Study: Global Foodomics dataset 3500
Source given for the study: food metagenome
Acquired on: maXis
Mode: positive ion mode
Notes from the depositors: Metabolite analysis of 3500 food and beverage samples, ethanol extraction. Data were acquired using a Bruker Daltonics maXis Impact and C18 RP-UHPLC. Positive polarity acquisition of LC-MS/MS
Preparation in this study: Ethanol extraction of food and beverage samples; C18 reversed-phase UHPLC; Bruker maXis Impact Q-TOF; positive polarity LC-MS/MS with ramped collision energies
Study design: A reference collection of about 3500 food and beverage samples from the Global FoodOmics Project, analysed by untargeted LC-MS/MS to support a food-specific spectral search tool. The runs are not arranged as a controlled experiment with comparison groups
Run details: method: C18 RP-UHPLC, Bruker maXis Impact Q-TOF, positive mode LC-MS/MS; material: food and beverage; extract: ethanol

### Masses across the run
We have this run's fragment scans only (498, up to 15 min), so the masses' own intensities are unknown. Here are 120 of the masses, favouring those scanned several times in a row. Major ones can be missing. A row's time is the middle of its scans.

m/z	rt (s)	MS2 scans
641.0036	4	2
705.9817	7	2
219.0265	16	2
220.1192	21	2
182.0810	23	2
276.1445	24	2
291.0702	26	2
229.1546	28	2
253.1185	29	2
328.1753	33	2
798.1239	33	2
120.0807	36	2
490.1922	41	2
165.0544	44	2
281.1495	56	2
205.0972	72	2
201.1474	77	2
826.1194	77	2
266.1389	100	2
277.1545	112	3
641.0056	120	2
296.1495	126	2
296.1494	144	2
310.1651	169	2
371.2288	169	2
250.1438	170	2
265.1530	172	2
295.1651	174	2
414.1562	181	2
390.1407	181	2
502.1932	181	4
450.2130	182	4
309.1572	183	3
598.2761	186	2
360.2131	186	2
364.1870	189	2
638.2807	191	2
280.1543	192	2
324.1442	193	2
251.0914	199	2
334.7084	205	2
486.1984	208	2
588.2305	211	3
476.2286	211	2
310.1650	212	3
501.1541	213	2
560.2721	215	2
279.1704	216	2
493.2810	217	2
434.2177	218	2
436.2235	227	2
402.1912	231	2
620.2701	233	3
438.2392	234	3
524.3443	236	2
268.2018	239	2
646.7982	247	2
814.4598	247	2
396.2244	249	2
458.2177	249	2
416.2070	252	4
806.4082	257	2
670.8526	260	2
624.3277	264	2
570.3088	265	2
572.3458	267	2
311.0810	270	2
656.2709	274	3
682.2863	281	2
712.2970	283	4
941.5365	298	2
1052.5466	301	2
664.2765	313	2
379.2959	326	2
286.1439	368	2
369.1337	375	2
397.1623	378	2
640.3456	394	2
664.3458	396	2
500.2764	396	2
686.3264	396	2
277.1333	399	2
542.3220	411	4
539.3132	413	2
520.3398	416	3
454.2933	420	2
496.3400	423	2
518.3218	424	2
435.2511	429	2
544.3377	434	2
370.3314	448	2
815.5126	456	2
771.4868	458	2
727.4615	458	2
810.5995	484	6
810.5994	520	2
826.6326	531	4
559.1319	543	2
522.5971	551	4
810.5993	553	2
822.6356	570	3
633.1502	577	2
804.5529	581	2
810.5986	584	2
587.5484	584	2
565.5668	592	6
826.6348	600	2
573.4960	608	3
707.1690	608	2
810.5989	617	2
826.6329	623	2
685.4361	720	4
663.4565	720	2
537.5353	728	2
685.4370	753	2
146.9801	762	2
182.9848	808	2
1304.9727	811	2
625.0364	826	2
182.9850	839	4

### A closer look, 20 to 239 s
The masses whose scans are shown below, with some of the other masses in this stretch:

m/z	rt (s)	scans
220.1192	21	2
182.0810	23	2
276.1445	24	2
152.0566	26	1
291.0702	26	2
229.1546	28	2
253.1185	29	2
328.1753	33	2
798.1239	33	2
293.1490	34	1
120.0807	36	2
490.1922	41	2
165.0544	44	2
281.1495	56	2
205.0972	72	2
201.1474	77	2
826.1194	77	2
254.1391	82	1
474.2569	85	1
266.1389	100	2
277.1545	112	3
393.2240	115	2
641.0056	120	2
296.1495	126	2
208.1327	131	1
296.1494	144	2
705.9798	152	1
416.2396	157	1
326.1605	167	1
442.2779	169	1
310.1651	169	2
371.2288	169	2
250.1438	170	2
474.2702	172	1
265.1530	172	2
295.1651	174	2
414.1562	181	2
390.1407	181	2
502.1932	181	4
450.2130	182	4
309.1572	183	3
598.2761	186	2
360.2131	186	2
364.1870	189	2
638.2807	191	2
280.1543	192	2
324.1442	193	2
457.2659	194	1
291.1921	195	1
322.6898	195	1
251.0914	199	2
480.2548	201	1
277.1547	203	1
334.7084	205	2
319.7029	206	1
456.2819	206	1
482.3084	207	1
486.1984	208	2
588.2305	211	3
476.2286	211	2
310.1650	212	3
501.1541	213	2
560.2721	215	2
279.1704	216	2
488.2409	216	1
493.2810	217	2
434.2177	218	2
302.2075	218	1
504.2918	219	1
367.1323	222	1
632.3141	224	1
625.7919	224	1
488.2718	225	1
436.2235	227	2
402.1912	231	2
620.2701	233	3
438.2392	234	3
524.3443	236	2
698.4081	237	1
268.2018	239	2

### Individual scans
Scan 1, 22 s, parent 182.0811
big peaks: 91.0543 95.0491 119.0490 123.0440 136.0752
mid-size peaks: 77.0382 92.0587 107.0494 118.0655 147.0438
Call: [M+H]+ of Tyrosine (C9H11NO3); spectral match. c1cc(CC(N)C(=O)O)ccc1O.
Peaks: 77.0382 = C6H5+ phenyl | 91.0543 = C7H7+ benzyl/tropylium | 95.0491 = C6H7O+ from *c1ccc(O)cc1 | 107.0494 = C7H7O+ hydroxybenzyl | 118.0655 = C8H8N+ | 119.0490 = C8H7O+ | 123.0440 = C7H7O2+ | 136.0752 = C8H10NO+ tyrosine immonium | 147.0438 = C9H7O2+

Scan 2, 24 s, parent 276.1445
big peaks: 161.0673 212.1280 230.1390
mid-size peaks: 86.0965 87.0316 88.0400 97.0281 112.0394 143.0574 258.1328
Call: Ion formula C12H22NO6+; adduct and structure open. Class: Carboxylic acids and derivatives.
Peaks: 86.0965 = C5H12N+ | 88.0400 = C3H6NO2+ | 97.0281 = C5H5O2+ | 112.0394 = C5H6NO2+ | 212.1280 = C11H18NO3+ | 230.1390 = C11H20NO4+ | 258.1328 = C12H20NO5+

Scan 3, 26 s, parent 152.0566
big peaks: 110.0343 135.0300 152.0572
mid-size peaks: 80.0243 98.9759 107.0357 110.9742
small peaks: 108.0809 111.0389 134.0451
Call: Ion formula C5H6N5O+; adduct and structure open. Class: Imidazopyrimidines.
Peaks: 80.0243 = C3H2N3+ | 107.0357 = C4H3N4+ | 110.0343 = C4H4N3O+ | 134.0451 = C5H4N5+ | 135.0300 = C5H3N4O+ | 152.0572 = precursor

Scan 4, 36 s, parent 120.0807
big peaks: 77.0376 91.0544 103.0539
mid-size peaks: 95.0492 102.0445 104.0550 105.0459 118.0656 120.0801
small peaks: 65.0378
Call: Ion formula C8H10N+; adduct and structure open.
Peaks: 77.0376 = C6H5+ | 91.0544 = C7H7+ | 103.0539 = C8H7+ | 120.0801 = precursor

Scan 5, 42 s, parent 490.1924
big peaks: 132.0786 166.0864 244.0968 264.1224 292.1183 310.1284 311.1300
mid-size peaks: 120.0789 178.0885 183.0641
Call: Ion C21H32NO12+, likely [M+H]+ of C21H31NO12; structure open. Class: Carboxylic acids and derivatives.
Chance of each structure for C21H31NO12 [M+H]+: O=C(O)C(Cc1ccccc1)NCC1(O)OCC(O)C(OC2OC(CO)C(O)C(O)C2O)C1O (24%) | O=C(O)C(Cc1ccccc1)NCC1(O)OC(CO)C(OC2OC(CO)C(O)C(O)C2O)C1O (in silico) (6%) | other (70%)
Peaks: 166.0864 = C9H12NO2+ | 183.0641 = C9H11O4+ | 244.0968 = C14H14NO3+ | 264.1224 = C14H18NO4+ | 292.1183 = C15H18NO5+ | 310.1284 = C15H20NO6+

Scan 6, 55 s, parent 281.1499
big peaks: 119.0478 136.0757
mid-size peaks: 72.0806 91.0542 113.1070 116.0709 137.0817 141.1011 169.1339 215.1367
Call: [M+H]+ of C14H20N2O4: Tyrosyl-Valine, CC(C)C(NC(=O)C(N)Cc1ccc(O)cc1)C(=O)O, or an isomer much like it. Class: Carboxylic acids and derivatives.
Peaks: 72.0806 = C4H10N+ | 91.0542 = C7H7+ | 113.1070 = C6H13N2+ | 116.0709 = C5H10NO2+ | 136.0757 = C8H10NO+ | 169.1339 = C9H17N2O+

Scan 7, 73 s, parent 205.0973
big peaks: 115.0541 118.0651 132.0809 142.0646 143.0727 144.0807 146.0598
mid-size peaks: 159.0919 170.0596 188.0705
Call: Level 2: Tryptophan | C11H12N2O2 | [M+H]+ | NC(Cc1c[nH]c2ccccc12)C(=O)O Stereochemistry is not determined.
Peaks: 115.0541 = C9H7+ | 118.0651 = C8H8N+ from *c1c[nH]c2ccccc12 | 132.0809 = C9H10N+ from *Cc1c[nH]c2ccccc12 | 142.0646 = C10H8N+ | 143.0727 = C10H9N+• | 144.0807 = C10H10N+ | 146.0598 = C9H8NO+ | 159.0919 = C10H11N2+ tryptophan immonium | 170.0596 = C11H8NO+ | 188.0705 = C11H10NO2+

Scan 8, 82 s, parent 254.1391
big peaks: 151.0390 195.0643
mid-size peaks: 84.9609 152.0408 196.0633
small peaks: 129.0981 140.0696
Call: Ion C13H20NO4+, likely [M]+ of C13H20NO4; structure open. Class: Benzene and substituted derivatives.
Chance of each structure for C13H20NO4 [M]+: 2-(4-hydroxy-3-methoxybenzoyl)oxyethyl-trimethylazanium, COc1cc(C(=O)OCC[N+](C)(C)C)ccc1O (in silico) (19%) | other (81%)
Peaks: 140.0696 = C7H10NO2+ | 151.0390 = C8H7O3+ | 195.0643 = C10H11O4+

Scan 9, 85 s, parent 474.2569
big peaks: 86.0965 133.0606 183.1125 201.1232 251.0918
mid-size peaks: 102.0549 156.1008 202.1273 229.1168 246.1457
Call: Ion formula C20H36N5O8+; adduct and structure open.
Peaks: 86.0965 = C5H12N+ | 102.0549 = C4H8NO2+ | 133.0606 = C4H9N2O3+ | 183.1125 = C9H15N2O2+ | 201.1232 = C9H17N2O3+ | 229.1168 = C8H15N5O3+•

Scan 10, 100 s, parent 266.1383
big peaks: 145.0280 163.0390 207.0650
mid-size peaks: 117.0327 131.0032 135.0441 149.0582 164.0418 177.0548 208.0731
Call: Tentatively Caffeoylcholine, C[N+](C)(C)CCOC(=O)C=Cc1ccc(O)c(O)c1 (C14H20NO4, [M]+). Class: Cinnamic acids and derivatives.
Chance of each structure for C14H20NO4 [M]+: Caffeoylcholine, C[N+](C)(C)CCOC(=O)C=Cc1ccc(O)c(O)c1 (68%) | other (32%)
Peaks: 117.0327 = C8H5O+ | 135.0441 = C8H7O2+ | 145.0280 = C9H5O2+ | 163.0390 = C9H7O3+ | 177.0548 = C10H9O3+ | 207.0650 = C11H11O4+ | 208.0731 = C11H12O4+•

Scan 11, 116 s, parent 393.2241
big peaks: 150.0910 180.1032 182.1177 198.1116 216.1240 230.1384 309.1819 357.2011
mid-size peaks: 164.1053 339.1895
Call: Ion C17H33N2O8+, likely [M+H]+ of C17H32N2O8; structure open.

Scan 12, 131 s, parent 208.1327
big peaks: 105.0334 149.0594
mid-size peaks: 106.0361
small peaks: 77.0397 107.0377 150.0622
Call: Ion C12H18NO2+, likely [M]+ of C12H18NO2; structure open.
Chance of each structure for C12H18NO2 [M]+: Benzoylcholine, C[N+](C)(C)CCOC(=O)c1ccccc1 (33%) | other (67%)
Peaks: 105.0334 = C7H5O+ | 149.0594 = C9H9O2+

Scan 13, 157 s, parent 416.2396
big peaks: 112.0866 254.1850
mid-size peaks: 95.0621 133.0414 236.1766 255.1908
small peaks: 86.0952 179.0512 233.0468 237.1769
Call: Ion C19H34N3O7+, likely [M+H]+ of C19H33N3O7; structure open.

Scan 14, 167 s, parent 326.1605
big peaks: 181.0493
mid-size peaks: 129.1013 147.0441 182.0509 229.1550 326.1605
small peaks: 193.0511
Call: Formula candidates: C16H24NO6+, score 0.17. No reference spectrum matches.

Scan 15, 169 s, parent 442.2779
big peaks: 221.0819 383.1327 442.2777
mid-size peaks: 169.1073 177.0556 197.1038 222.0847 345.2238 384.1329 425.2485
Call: Ion C19H36N7O5+, likely [M+H]+ of C19H35N7O5; structure open.
Chance of each structure for C19H35N7O5 [M+H]+: CCC(C)C(NC(=O)CNC(=O)C(N)CCCNC(=N)N)C(=O)N1CCCC1C(=O)O (in silico) (7%) | CC(C)CC(NC(=O)CNC(=O)C(N)CCCNC(=N)N)C(=O)N1CCCC1C(=O)O (in silico) (3%) | other (90%)
Peaks: 197.1038 = C8H13N4O2+ | 221.0819 = C13H9N4+ | 345.2238 = C14H29N6O4+ | 442.2777 = precursor

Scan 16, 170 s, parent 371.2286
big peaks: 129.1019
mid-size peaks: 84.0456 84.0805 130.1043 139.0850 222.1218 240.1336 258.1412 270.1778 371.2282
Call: Ion formula C17H31N4O5+; adduct and structure open.
Chance of each structure: Glu-Lys-Leu, CC(C)CC(NC(=O)C(CCCCN)NC(=O)C(N)CCC(=O)O)C(=O)O as [M+H-H2O]+ (6%) | CC(C)CC(NC(=O)C(CCCCN)NC(=O)C1CCC(=O)N1)C(=O)O as [M+H]+ (in silico) (4%) | Glu-Lys-Ile, CCC(C)C(NC(=O)C(CCCCN)NC(=O)C(N)CCC(=O)O)C(=O)O as [M+H-H2O]+ (4%) | other (86%)
Peaks: 84.0805 = C5H10N+ | 129.1019 = C6H13N2O+ | 240.1336 = C11H18N3O3+ | 371.2282 = precursor

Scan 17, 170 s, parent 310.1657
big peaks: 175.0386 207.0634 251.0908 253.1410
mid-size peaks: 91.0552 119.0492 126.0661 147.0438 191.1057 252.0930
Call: Best ion formula, uncertain: C16H24NO5+. The call may need more than this one scan.
Peaks: 119.0492 = C8H7O+ | 147.0438 = C9H7O2+ | 191.1057 = C12H15O2+ | 251.0908 = C13H15O5+

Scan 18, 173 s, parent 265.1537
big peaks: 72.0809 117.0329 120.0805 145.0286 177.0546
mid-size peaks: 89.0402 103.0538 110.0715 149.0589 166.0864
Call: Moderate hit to Feruloylputrescine, COc1cc(C=CC(=O)NCCCCN)ccc1O; C14H20N2O3 as [M+H]+. The formula is firmer than the structure. Compound class: Phenylpropanoids and polyketides > Cinnamic acids and derivatives.
Peaks: 72.0809 = C4H10N+ | 103.0538 = C8H7+ | 117.0329 = C8H5O+ | 145.0286 = C9H5O2+ | 149.0589 = C9H9O2+ | 177.0546 = C10H9O3+

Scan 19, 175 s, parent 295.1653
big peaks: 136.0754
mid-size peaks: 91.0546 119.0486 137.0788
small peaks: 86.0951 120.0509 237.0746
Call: [M+H]+ of C15H22N2O4: H-Tyr-Leu-OH, CC(C)CC(NC(=O)C(N)Cc1ccc(O)cc1)C(=O)O, or an isomer much like it.
Chance of each structure for C15H22N2O4 [M+H]+: H-Tyr-Leu-OH, CC(C)CC(NC(=O)C(N)Cc1ccc(O)cc1)C(=O)O (31%) | H-Tyr-Ile-OH, CCC(C)C(NC(=O)C(N)Cc1ccc(O)cc1)C(=O)O (9%) | other (60%)
Peaks: 91.0546 = C7H7+ | 119.0486 = C8H7O+ | 136.0754 = C8H10NO+

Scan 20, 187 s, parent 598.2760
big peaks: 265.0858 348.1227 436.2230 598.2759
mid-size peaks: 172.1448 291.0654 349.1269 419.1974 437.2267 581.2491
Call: Ion C31H40N3O9+, likely [M+H]+ of C31H39N3O9; structure open.
Chance of each structure for C31H39N3O9 [M+H]+: O=C1C=Cc2ccc(OC3OC(CO)C(O)C(O)C3O)c(c2)Oc2ccc(cc2)C=CC(=O)NCCCNCCCCN1 (46%) | O=C1C=Cc2ccc(cc2)Oc2cc(ccc2OC2OC(CO)C(O)C(O)C2O)C=CC(=O)NCCCNCCCCN1 (in silico) (6%) | other (48%)
Peaks: 172.1448 = C8H18N3O+ | 265.0858 = C17H13O3+ | 291.0654 = C18H11O4+ | 348.1227 = C21H18NO4+ | 419.1974 = C25H27N2O4+ | 436.2230 = C25H30N3O4+ | 581.2491 = C31H37N2O9+ | 598.2759 = precursor

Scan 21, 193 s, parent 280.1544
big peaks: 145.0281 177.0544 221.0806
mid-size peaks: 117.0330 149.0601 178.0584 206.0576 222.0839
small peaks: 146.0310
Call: Ion formula C15H22NO4+; adduct and structure open. Class: Cinnamic acids and derivatives.
Peaks: 117.0330 = C8H5O+ | 145.0281 = C9H5O2+ | 149.0601 = C9H9O2+ | 177.0544 = C10H9O3+ | 206.0576 = C11H10O4+• | 221.0806 = C12H13O4+

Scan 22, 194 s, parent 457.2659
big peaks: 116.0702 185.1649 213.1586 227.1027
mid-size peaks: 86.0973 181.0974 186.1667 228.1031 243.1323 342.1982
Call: Ion C21H37N4O7+, likely [M+H]+ of C21H36N4O7; structure open.
Chance of each structure for C21H36N4O7 [M+H]+: CC(C)CC(NC(=O)C(N)C(C)C)C(=O)NC(CCC(=O)O)C(=O)N1CCCC1C(=O)O (in silico) (8%) | CCC(C)C(NC(=O)C(N)C(C)C)C(=O)NC(CCC(=O)O)C(=O)N1CCCC1C(=O)O (in silico) (5%) | other (87%)
Peaks: 86.0973 = C5H12N+ | 116.0702 = C5H10NO2+ | 181.0974 = C9H13N2O2+ | 185.1649 = C10H21N2O+ | 227.1027 = C10H15N2O4+

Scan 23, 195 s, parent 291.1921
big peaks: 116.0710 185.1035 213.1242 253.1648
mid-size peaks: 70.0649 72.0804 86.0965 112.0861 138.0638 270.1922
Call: Low-mass fragments fit 116.0710 C5H10NO2+, 86.0965 C5H12N+, 72.0804 C4H10N+, 70.0649 C4H8N+. Commonly read as 86.0965 (leucine or isoleucine immonium), 70.0649 (proline immonium), though other structures fit. Formula: undetermined. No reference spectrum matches.

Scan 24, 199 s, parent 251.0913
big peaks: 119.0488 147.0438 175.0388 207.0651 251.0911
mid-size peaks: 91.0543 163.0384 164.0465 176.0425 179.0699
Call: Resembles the [M+H]+ spectrum of Sinapic acid (COc1cc(C=CC(=O)O)cc(OC)c1O, m/z 225.0757); the precursor differs by +C2H2. So [M+H]+ of C13H14O5. Reads as C2H2 more (two carbons and a double bond). The formula is firmer than the structure.
Peaks: 119.0488 = C8H7O+ | 147.0438 = C9H7O2+ | 164.0465 = C9H8O3+• | 175.0388 = C10H7O3+ | 179.0699 = C10H11O3+ | 207.0651 = C11H11O4+ | 251.0911 = precursor

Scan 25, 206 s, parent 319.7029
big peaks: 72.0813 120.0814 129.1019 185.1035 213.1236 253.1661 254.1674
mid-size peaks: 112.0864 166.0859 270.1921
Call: Low-mass fragments fit 112.0864 C5H10N3+. Formula: undetermined. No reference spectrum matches.

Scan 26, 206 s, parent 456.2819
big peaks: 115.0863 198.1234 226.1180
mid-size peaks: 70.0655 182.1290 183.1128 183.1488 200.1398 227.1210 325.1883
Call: Ion C21H38N5O6+, likely [M+H]+ of C21H37N5O6; structure open.
Chance of each structure for C21H37N5O6 [M+H]+: CC(C)CC(NC(=O)C(NC(=O)C(CCC(N)=O)NC(=O)C1CCCN1)C(C)C)C(=O)O (in silico) (8%) | CCC(C)C(NC(=O)C(NC(=O)C(CCC(N)=O)NC(=O)C1CCCN1)C(C)C)C(=O)O (in silico) (7%) | other (85%)
Peaks: 70.0655 = C4H8N+ | 115.0863 = C5H11N2O+ | 182.1290 = C9H16N3O+ | 183.1128 = C9H15N2O2+ | 183.1488 = C10H19N2O+ | 198.1234 = C9H16N3O2+ | 200.1398 = C9H18N3O2+ | 226.1180 = C10H16N3O3+

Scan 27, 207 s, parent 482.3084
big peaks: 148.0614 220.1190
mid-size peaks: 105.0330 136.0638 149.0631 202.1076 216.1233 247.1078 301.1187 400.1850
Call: Low-mass fragments fit 148.0614 C6H6N5+. Formula: undetermined. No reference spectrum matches.

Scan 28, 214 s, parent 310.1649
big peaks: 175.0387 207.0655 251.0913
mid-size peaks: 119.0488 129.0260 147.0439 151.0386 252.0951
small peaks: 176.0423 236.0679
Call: [M]+ of Sinapine (C16H24NO5); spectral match. COc1cc(C=CC(=O)OCC[N+](C)(C)C)cc(OC)c1O. Compound class: Phenylpropanoids and polyketides / Cinnamic acids and derivatives.
Peaks: 119.0488 = C8H7O+ | 147.0439 = C9H7O2+ coumaroyl acylium | 151.0386 = C8H7O3+ | 207.0655 = C11H11O4+ from *C(=O)C=Cc1cc(OC)c(O)c(OC)c1 | 251.0913 = C13H15O5+ from *CCOC(=O)C=Cc1cc(OC)c(O)c(OC)c1

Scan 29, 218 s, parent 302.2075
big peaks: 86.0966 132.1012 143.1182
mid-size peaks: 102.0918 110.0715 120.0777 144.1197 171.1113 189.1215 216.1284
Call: Ion C14H28N3O4+, likely [M+H]+ of C14H27N3O4; structure open.
Peaks: 86.0966 = C5H12N+ | 102.0918 = C5H12NO+ | 110.0715 = C5H8N3+ | 132.1012 = C6H14NO2+ | 143.1182 = C7H15N2O+

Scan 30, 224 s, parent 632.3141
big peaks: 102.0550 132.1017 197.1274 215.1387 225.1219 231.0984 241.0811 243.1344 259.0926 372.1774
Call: Ion C27H46N5O12+, likely [M+H]+ of C27H45N5O12; structure open.
Peaks: 102.0550 = C4H8NO2+ | 132.1017 = C6H14NO2+ | 197.1274 = C10H17N2O2+ | 215.1387 = C10H19N2O3+ | 225.1219 = C9H15N5O2+• | 241.0811 = C10H13N2O5+ | 243.1344 = C11H19N2O4+ | 259.0926 = C10H15N2O6+

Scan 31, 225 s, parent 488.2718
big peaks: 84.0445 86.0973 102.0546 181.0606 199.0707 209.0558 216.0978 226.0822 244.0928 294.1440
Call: Ion C21H38N5O8+, likely [M+H]+ of C21H37N5O8; structure open.
Chance of each structure for C21H37N5O8 [M+H]+: CC(C)CC(NC(=O)C(CC(C)C)NC(=O)C(CC(N)=O)NC(=O)C(N)CCC(=O)O)C(=O)O (in silico) (6%) | CCC(C)C(NC(=O)C(CC(N)=O)NC(=O)C(N)CCC(=O)O)C(=O)NC(CC(C)C)C(=O)O (in silico) (5%) | CCC(C)C(NC(=O)C(CC(C)C)NC(=O)C(CC(N)=O)NC(=O)C(N)CCC(=O)O)C(=O)O (in silico) (3%) | other (86%)
Peaks: 84.0445 = C4H6NO+ | 86.0973 = C5H12N+ | 102.0546 = C4H8NO2+ | 181.0606 = C8H9N2O3+ | 199.0707 = C8H11N2O4+ | 209.0558 = C9H9N2O4+ | 216.0978 = C8H14N3O4+ | 226.0822 = C9H12N3O4+ | 244.0928 = C9H14N3O5+ | 294.1440 = C14H20N3O4+

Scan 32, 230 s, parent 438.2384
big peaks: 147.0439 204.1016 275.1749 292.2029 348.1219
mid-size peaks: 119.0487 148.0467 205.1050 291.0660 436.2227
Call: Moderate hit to Dicoumaroyl Spermidine, O=C(C=Cc1ccc(O)cc1)NCCCCNCCCNC(=O)C=Cc1ccc(O)cc1; C25H31N3O4 as [M+H]+. The formula is firmer than the structure.
Peaks: 119.0487 = C8H7O+ | 147.0439 = C9H7O2+ | 204.1016 = C12H14NO2+ | 275.1749 = C16H23N2O2+ | 292.2029 = C18H28O3+•

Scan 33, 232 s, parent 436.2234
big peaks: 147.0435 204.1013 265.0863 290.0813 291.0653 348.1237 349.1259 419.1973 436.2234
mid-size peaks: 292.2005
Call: Ion C25H30N3O4+, likely [M+H]+ of C25H29N3O4; structure open.
Chance of each structure for C25H29N3O4 [M+H]+: Cadabicine, O=C1C=Cc2ccc(O)c(c2)Oc2ccc(cc2)C=CC(=O)NCCCNCCCCN1 (18%) | O=C1C=Cc2ccc(cc2)Oc2cc(ccc2O)C=CC(=O)NCCCNCCCCN1 (in silico) (8%) | other (74%)
Peaks: 147.0435 = C9H7O2+ | 204.1013 = C12H14NO2+ | 265.0863 = C17H13O3+ | 290.0813 = C18H12NO3+ | 291.0653 = C18H11O4+ | 348.1237 = C21H18NO4+ | 419.1973 = C25H27N2O4+ | 436.2234 = precursor

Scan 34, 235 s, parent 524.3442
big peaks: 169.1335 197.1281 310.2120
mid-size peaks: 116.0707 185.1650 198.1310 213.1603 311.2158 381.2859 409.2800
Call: Ion C26H46N5O6+, likely [M+H]+ of C26H45N5O6; structure open. Class: Polypeptides.
Chance of each structure for C26H45N5O6 [M+H]+: CC(C)CC(NC(=O)C(N)C(C)C)C(=O)N1CCCC1C(=O)NC(C(=O)N1CCCC1C(=O)O)C(C)C (45%) | CCC(C)C(NC(=O)C(N)C(C)C)C(=O)N1CCCC1C(=O)NC(C(=O)N1CCCC1C(=O)O)C(C)C (in silico) (5%) | other (50%)
Peaks: 116.0707 = C5H10NO2+ | 169.1335 = C9H17N2O+ | 185.1650 = C10H21N2O+ | 197.1281 = C10H17N2O2+ | 213.1603 = C11H21N2O2+ | 310.2120 = C16H28N3O3+ | 381.2859 = C20H37N4O3+ | 409.2800 = C21H37N4O4+

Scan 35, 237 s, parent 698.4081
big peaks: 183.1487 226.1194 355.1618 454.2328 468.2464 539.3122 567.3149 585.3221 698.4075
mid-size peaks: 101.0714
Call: Ion C32H56N7O10+, likely [M+H]+ of C32H55N7O10; structure open. Class: Carboxylic acids and derivatives.
Peaks: 101.0714 = C4H9N2O+ | 183.1487 = C10H19N2O+ | 226.1194 = C10H16N3O3+ | 355.1618 = C15H23N4O6+ | 585.3221 = C26H45N6O9+ | 698.4075 = precursor

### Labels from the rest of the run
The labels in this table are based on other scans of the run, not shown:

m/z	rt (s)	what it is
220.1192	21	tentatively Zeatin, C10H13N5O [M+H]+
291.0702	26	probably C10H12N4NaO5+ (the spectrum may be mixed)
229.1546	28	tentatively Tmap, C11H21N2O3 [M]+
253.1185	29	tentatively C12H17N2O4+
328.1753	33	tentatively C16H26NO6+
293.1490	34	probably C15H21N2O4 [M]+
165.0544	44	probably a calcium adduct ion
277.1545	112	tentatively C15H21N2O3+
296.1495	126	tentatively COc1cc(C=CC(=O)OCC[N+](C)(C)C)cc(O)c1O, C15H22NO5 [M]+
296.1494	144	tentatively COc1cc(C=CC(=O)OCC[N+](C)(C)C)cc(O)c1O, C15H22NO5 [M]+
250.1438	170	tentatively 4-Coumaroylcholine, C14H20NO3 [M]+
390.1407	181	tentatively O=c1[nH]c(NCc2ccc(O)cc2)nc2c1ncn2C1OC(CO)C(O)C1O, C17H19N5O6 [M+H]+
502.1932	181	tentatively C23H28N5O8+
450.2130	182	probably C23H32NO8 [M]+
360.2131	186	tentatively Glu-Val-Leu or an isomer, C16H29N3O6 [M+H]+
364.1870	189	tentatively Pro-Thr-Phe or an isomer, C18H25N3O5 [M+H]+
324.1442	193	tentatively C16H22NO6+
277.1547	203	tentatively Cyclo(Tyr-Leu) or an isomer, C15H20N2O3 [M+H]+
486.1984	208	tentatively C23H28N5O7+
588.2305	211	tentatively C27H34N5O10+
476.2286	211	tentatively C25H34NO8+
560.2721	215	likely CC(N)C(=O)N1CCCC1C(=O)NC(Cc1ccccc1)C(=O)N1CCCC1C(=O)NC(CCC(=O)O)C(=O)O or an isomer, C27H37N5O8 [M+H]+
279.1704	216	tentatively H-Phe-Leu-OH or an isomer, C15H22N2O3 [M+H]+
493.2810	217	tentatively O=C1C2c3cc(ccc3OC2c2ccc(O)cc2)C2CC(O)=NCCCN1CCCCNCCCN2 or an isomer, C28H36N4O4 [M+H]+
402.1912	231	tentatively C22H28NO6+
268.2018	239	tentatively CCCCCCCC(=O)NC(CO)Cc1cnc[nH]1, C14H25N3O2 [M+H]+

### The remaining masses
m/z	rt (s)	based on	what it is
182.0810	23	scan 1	putatively Tyrosine, C9H11NO3 [M+H]+
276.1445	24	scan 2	C12H22NO6+
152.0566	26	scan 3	C5H6N5O+
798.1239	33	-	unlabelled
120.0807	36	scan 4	C8H10N+
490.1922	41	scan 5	probably C21H31NO12 [M+H]+
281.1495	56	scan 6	Tyrosyl-Valine or an isomer, C14H20N2O4 [M+H]+
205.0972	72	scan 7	putatively Tryptophan, C11H12N2O2 [M+H]+
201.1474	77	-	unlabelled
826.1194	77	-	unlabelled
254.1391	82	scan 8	probably C13H20NO4 [M]+
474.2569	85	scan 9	C20H36N5O8+
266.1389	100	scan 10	tentatively Caffeoylcholine, C14H20NO4 [M]+
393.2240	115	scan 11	probably C17H32N2O8 [M+H]+
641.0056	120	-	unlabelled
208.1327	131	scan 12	probably C12H18NO2 [M]+
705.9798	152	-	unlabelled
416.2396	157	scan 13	probably C19H33N3O7 [M+H]+
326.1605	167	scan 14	unlabelled
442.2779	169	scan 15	probably C19H35N7O5 [M+H]+
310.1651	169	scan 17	tentatively C16H24NO5+
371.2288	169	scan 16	C17H31N4O5+
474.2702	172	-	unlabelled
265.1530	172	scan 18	tentatively Feruloylputrescine or an isomer, C14H20N2O3 [M+H]+
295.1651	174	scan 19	H-Tyr-Leu-OH or an isomer, C15H22N2O4 [M+H]+
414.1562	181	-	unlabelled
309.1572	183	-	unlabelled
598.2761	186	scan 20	probably C31H39N3O9 [M+H]+
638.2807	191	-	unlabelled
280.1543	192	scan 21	C15H22NO4+
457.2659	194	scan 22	probably C21H36N4O7 [M+H]+
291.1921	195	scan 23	unlabelled
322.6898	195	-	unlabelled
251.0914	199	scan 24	probably C13H14O5 [M+H]+
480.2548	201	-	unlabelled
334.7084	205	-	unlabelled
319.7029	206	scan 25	unlabelled
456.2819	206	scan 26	probably C21H37N5O6 [M+H]+
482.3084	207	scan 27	unlabelled
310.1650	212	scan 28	putatively Sinapine, C16H24NO5 [M]+
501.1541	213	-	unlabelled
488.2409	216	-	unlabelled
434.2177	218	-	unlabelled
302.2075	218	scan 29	probably C14H27N3O4 [M+H]+
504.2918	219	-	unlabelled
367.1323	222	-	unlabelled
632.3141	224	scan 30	probably C27H45N5O12 [M+H]+
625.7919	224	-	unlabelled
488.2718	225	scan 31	probably C21H37N5O8 [M+H]+
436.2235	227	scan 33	probably C25H29N3O4 [M+H]+
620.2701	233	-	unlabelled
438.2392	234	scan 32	tentatively Dicoumaroyl Spermidine or an isomer, C25H31N3O4 [M+H]+
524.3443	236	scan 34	probably C26H45N5O6 [M+H]+
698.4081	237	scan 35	probably C32H55N7O10 [M+H]+